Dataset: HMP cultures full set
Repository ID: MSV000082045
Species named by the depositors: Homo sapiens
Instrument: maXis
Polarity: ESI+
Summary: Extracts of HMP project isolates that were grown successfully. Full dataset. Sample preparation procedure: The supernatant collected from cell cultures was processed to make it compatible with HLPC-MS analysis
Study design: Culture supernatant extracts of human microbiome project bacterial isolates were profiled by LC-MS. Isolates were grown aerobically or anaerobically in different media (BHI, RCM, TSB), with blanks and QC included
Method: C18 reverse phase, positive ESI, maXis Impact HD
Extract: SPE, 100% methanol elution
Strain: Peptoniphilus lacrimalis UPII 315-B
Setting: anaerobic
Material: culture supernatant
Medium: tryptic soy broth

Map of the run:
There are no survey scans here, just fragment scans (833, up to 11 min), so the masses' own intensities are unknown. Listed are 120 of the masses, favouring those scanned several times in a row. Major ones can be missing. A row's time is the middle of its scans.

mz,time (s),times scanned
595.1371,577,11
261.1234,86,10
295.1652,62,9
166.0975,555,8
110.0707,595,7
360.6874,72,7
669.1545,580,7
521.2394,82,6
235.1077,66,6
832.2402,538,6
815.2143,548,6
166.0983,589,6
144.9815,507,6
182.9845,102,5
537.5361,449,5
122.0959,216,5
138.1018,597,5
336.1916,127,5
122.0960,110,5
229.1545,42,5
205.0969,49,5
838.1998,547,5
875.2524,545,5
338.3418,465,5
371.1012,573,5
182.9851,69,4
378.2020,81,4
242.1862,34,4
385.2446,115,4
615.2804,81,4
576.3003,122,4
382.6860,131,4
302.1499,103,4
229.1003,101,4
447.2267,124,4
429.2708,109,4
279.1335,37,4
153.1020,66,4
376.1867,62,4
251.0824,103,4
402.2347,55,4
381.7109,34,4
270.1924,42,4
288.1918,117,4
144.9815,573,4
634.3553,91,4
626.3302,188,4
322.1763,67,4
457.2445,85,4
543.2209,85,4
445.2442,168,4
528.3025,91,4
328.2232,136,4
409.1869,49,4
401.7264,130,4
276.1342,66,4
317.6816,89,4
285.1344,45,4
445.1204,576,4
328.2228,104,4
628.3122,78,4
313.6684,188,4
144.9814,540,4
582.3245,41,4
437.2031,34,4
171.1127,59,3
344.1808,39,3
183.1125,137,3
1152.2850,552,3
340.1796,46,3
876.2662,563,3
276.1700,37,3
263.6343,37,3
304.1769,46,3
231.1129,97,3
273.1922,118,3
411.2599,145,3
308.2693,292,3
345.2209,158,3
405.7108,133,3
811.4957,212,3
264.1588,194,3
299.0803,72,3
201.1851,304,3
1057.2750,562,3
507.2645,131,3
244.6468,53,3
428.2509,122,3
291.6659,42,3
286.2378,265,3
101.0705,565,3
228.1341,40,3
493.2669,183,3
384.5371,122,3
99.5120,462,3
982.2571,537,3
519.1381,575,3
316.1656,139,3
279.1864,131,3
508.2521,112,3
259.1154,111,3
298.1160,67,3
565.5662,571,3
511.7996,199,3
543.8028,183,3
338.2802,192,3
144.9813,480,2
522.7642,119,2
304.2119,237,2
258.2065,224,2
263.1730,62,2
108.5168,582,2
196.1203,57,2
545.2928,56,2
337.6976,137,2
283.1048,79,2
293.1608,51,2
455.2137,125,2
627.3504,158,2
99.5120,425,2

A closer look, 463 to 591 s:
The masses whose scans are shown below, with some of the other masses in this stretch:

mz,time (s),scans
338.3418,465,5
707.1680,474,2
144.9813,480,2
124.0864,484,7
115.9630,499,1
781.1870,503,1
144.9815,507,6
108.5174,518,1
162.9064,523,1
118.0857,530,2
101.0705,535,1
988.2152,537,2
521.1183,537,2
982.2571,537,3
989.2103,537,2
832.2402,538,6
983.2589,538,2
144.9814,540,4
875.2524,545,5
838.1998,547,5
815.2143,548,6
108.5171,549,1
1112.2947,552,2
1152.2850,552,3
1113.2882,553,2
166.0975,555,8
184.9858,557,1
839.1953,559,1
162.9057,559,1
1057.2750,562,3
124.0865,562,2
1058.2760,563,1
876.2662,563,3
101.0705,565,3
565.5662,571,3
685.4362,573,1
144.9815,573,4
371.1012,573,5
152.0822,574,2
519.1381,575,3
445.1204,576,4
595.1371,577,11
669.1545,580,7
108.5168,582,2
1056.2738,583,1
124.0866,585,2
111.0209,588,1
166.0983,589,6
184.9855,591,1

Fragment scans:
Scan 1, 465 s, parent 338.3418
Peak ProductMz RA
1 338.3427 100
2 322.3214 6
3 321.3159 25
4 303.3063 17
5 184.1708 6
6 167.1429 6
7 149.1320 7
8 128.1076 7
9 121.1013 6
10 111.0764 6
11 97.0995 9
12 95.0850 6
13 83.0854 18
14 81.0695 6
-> Ion C22H44NO+, likely [M+H]+ of C22H43NO; structure open. (p = 0.95). Likely class: Fatty Acyls.
Peak formulas, by exact mass:
  81.0695 C6H9+
  83.0854 C6H11+
  95.0850 C7H11+
  121.1013 C9H13+
  128.1076 C7H14NO+
  149.1320 C11H17+
  167.1429 C11H19O+
  321.3159 C22H41O+ (loss of NH3)
  338.3427 C22H44NO+ precursor

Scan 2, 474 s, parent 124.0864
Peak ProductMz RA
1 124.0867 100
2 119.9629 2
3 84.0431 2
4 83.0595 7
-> The ion is C6H10N3+. (p = 0.97).
Peak formulas, by exact mass:
  83.0595 C4H7N2+ (loss of C2H3N)
  124.0867 C6H10N3+ precursor

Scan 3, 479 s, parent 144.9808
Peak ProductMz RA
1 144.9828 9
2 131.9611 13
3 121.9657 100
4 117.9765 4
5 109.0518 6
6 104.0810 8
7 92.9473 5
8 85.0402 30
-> Formula: undetermined. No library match.

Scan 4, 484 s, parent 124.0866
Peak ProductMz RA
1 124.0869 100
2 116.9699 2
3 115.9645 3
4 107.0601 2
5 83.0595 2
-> The ion is C6H10N3+.

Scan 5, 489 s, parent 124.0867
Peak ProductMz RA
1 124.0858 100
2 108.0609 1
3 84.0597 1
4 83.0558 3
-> Ion C6H10N3+, likely [M+H]+ of C6H9N3; structure open.

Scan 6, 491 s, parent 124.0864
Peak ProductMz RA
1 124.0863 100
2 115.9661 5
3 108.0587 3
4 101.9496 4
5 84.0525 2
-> Best ion formula, uncertain: C6H10N3+.

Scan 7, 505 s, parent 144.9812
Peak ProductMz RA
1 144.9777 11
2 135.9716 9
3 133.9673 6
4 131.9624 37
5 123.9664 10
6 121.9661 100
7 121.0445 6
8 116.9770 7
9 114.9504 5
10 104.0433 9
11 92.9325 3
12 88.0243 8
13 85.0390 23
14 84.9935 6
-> Reads as inorganic or metal-containing ion. (p = 0.80)

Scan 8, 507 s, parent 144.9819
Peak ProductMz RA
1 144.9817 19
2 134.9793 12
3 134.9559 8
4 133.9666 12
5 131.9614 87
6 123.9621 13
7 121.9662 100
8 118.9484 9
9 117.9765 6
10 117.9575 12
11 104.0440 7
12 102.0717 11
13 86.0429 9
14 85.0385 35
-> Best ion formula, uncertain: C5H2N2NaS+. Some main peaks are unassigned, so the spectrum may be mixed.

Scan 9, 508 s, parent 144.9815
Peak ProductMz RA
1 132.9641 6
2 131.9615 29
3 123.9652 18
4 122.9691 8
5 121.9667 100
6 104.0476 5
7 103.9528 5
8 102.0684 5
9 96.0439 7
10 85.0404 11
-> Reads as inorganic or metal-containing ion. (p = 0.80)

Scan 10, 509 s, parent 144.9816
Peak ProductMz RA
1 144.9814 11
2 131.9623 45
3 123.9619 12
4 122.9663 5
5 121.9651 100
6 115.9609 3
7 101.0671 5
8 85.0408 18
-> Reads as inorganic or metal-containing ion. (p = 0.80)

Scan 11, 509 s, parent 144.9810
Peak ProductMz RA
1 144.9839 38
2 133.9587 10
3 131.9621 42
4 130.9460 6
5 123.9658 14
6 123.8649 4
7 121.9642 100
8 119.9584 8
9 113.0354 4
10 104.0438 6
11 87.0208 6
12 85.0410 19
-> Reads as inorganic or metal-containing ion. (p = 0.80)

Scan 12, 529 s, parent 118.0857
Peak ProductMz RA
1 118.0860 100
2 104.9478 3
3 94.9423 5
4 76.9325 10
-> Best ion formula, uncertain: C5H12NO2+. A better scan would help confirm this.

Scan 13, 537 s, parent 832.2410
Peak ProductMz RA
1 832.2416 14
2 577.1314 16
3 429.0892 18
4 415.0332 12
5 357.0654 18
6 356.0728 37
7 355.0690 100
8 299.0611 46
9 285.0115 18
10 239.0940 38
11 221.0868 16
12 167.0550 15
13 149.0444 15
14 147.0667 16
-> Reads as siloxane background ion. (p = 0.95)

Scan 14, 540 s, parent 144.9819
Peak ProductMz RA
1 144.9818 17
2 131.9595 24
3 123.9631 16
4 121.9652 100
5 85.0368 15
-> Reads as inorganic or metal-containing ion. (p = 0.80)

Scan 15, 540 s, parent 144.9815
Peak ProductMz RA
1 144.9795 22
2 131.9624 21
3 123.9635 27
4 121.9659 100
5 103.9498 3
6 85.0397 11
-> Reads as inorganic or metal-containing ion. (p = 0.80)

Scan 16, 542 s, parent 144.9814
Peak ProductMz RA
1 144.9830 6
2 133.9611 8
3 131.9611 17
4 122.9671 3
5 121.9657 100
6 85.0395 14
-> Reads as inorganic or metal-containing ion. (p = 0.80)

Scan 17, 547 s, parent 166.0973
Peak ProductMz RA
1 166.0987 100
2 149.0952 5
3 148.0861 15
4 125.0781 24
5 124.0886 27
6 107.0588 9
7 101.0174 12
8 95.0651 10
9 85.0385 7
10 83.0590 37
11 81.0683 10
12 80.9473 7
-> Precursor loses H2O to 148.0861. By mass alone: 85.0385 C3H5N2O+. Formula: undetermined. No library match.

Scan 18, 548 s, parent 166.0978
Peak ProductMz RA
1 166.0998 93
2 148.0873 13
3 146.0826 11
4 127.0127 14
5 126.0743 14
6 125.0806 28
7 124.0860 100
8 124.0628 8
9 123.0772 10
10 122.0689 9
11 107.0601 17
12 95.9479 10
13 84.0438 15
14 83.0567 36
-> Precursor loses H2O to 148.0873, C2H2O to 124.0860. By mass alone: 84.0438 C4H6NO+. Commonly read as 84.0438 (glutamate or glutamine fragment), though other structures fit. Formula: undetermined. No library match.

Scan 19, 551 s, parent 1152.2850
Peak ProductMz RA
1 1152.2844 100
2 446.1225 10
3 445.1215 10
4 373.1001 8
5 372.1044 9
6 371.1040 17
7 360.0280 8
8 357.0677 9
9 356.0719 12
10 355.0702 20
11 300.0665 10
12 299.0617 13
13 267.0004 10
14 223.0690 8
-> Reads as siloxane background ion. (p = 0.95)

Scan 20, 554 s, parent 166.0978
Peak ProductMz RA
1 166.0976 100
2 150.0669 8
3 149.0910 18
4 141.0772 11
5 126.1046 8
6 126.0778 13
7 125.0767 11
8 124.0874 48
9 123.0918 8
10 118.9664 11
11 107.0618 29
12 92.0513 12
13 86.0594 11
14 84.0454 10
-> Best ion formula, uncertain: C8H12N3O+. A better scan would help confirm this.

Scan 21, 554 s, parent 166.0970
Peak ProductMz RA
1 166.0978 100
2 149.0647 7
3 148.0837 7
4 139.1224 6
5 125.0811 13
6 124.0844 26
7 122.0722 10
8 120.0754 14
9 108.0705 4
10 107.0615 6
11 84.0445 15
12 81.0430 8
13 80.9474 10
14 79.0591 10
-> The ion is C8H12N3O+. A better scan would help confirm this.

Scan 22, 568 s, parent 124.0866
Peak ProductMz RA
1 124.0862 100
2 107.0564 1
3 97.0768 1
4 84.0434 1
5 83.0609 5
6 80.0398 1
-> The ion is C6H10N3+. (p = 1.00).
Peak formulas, by exact mass:
  83.0609 C4H7N2+ (loss of C2H3N)
  97.0768 C5H9N2+ (loss of HCN)
  124.0862 C6H10N3+ precursor

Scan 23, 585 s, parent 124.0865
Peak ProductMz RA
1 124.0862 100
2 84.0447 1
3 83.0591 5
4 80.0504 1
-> The ion is C6H10N3+. (p = 0.97).
Peak formulas, by exact mass:
  80.0504 C5H6N+ (loss of CH4N2)
  83.0591 C4H7N2+ (loss of C2H3N)
  124.0862 C6H10N3+ precursor

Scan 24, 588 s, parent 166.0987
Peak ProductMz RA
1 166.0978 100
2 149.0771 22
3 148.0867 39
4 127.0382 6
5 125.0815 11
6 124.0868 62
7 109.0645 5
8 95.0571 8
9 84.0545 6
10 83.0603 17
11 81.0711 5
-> Ion C8H12N3O+, likely [M+H]+ of C8H11N3O; structure open. (p = 0.91).
Possible structures for C8H11N3O [M+H]+ (probability):
  N-(2,5-dimethylpyrimidin-4-yl)acetamide, CC(=O)Nc1nc(C)ncc1C (in silico): 0.05
  N-(4,6-dimethylpyrimidin-2-yl)acetamide, CC(=O)Nc1nc(C)cc(C)n1: 0.04
  CC(=O)Nc1cnc(C)nc1C (in silico): 0.03
  not listed: 0.88
Peak formulas, by exact mass:
  83.0603 C4H7N2+ (loss of C4H5NO)
  84.0545 C3H6N3+ (loss of C5H6O)
  109.0645 C7H9O+ (loss of CH3N3)
  124.0868 C6H10N3+ (loss of C2H2O)
  148.0867 C8H10N3+ (loss of H2O)
  166.0978 C8H12N3O+ precursor

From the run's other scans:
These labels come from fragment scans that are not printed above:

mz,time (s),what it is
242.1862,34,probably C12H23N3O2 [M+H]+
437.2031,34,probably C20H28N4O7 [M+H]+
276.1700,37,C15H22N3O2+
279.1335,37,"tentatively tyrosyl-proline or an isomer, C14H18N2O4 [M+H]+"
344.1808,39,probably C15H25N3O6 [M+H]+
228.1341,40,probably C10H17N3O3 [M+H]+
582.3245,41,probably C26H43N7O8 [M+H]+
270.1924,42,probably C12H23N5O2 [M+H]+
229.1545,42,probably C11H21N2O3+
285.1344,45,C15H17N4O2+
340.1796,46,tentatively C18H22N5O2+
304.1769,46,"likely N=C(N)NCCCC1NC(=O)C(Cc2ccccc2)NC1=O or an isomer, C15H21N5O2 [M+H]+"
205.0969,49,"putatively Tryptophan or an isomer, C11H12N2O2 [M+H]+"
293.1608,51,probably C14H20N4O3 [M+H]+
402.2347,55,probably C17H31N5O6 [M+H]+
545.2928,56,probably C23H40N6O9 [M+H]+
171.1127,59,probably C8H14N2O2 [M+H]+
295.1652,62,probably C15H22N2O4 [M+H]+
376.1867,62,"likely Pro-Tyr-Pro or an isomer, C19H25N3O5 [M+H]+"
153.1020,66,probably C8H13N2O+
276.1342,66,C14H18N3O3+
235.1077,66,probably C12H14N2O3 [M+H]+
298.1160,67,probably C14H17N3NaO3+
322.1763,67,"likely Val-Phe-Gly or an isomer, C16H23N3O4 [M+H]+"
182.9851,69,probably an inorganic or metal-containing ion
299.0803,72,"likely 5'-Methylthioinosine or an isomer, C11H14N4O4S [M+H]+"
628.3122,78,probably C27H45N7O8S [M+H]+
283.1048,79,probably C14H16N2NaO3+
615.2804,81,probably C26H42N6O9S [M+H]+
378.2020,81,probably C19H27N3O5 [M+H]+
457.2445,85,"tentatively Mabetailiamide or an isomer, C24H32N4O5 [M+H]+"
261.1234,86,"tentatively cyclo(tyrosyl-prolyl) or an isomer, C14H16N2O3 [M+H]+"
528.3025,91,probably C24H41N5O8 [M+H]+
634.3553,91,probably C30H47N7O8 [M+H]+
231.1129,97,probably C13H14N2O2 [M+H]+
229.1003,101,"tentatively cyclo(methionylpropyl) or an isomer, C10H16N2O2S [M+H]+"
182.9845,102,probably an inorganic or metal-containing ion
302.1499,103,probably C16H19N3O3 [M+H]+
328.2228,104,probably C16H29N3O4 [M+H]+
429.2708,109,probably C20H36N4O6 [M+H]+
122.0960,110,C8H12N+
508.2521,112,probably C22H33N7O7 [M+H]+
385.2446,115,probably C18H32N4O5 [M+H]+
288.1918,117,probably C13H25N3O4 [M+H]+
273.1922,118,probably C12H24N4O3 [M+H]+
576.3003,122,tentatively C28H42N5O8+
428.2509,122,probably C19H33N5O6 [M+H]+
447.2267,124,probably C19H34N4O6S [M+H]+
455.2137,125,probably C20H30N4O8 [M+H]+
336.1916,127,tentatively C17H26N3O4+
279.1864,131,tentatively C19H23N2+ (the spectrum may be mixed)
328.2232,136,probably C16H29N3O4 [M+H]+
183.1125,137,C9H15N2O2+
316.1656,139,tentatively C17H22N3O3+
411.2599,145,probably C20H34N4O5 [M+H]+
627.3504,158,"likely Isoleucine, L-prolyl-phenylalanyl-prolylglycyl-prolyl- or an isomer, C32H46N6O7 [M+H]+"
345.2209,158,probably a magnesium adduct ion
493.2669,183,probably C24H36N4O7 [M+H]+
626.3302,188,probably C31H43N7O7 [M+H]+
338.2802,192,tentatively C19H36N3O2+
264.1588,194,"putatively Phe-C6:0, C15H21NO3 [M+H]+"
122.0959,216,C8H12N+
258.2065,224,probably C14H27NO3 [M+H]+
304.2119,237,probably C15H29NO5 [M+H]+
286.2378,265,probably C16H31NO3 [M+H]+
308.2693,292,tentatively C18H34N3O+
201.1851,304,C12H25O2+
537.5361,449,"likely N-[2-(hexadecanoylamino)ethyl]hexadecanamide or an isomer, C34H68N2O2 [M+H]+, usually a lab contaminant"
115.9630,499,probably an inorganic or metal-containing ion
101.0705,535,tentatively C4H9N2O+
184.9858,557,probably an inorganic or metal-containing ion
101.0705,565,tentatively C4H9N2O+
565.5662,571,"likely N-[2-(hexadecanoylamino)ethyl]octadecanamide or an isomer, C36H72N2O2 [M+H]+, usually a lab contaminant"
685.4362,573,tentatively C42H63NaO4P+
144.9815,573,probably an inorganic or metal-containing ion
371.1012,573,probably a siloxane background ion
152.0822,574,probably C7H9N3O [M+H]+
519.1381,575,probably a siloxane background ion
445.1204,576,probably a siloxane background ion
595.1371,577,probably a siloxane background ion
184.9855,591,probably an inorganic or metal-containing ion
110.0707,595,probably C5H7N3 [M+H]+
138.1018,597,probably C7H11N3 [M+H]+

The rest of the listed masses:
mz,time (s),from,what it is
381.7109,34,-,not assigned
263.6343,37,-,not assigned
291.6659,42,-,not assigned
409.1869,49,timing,probably [2M+H]+ of the molecule that gives 205.0969 (putatively Tryptophan or an isomer)
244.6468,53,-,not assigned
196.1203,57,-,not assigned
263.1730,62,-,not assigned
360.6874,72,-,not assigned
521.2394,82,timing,probably [2M+H]+ of the molecule that gives 261.1234 (tentatively cyclo(tyrosyl-prolyl) or an isomer)
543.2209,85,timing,probably [2M+Na]+ of the molecule that gives 261.1234 (tentatively cyclo(tyrosyl-prolyl) or an isomer)
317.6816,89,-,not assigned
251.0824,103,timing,probably [M+Na]+ of the molecule that gives 229.1003 (tentatively cyclo(methionylpropyl) or an isomer)
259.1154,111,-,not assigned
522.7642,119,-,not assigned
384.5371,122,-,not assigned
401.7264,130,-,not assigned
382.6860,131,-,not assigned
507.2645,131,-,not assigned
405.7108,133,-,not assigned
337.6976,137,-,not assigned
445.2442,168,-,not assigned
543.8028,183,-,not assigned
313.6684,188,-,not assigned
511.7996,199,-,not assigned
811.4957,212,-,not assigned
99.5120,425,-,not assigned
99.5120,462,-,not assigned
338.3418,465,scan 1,probably C22H43NO [M+H]+
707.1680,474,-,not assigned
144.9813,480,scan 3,not assigned
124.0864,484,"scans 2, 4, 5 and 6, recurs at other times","probably C6H9N3 [M+H]+ (perhaps background, or a peak's tail)"
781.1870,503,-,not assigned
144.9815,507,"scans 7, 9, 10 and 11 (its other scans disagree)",probably an inorganic or metal-containing ion
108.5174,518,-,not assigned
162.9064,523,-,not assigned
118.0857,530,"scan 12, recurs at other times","tentatively C5H12NO2+ (perhaps background, or a peak's tail)"
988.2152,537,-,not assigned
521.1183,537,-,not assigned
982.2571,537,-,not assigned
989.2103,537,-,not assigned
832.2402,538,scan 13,probably a siloxane background ion
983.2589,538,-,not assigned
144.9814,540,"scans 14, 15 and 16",probably an inorganic or metal-containing ion
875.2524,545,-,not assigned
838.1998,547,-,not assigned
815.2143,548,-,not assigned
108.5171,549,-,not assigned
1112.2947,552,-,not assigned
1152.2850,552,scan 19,probably a siloxane background ion
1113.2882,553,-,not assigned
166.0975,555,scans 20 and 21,tentatively C8H12N3O+
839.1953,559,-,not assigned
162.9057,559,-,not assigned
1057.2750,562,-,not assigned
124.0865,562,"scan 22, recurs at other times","C6H10N3+ (perhaps background, or a peak's tail)"
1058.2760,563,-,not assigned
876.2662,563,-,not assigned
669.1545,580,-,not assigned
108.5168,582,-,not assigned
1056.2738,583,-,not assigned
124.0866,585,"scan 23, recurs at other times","C6H10N3+ (perhaps background, or a peak's tail)"
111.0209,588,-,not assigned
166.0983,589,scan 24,probably C8H11N3O [M+H]+

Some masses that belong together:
- At 49 s, 2 masses probably come from one molecule, putatively Tryptophan or an isomer (C11H12N2O2): 205.0969 [M+H]+ and 409.1869 [2M+H]+.
- At 86 s, 3 masses probably come from one molecule, tentatively cyclo(tyrosyl-prolyl) or an isomer (C14H16N2O3): 261.1234 [M+H]+, 521.2394 [2M+H]+ and 543.2209 [2M+Na]+.
- At 101 s, 2 masses probably come from one molecule, tentatively cyclo(methionylpropyl) or an isomer (C10H16N2O2S): 229.1003 [M+H]+ and 251.0824 [M+Na]+.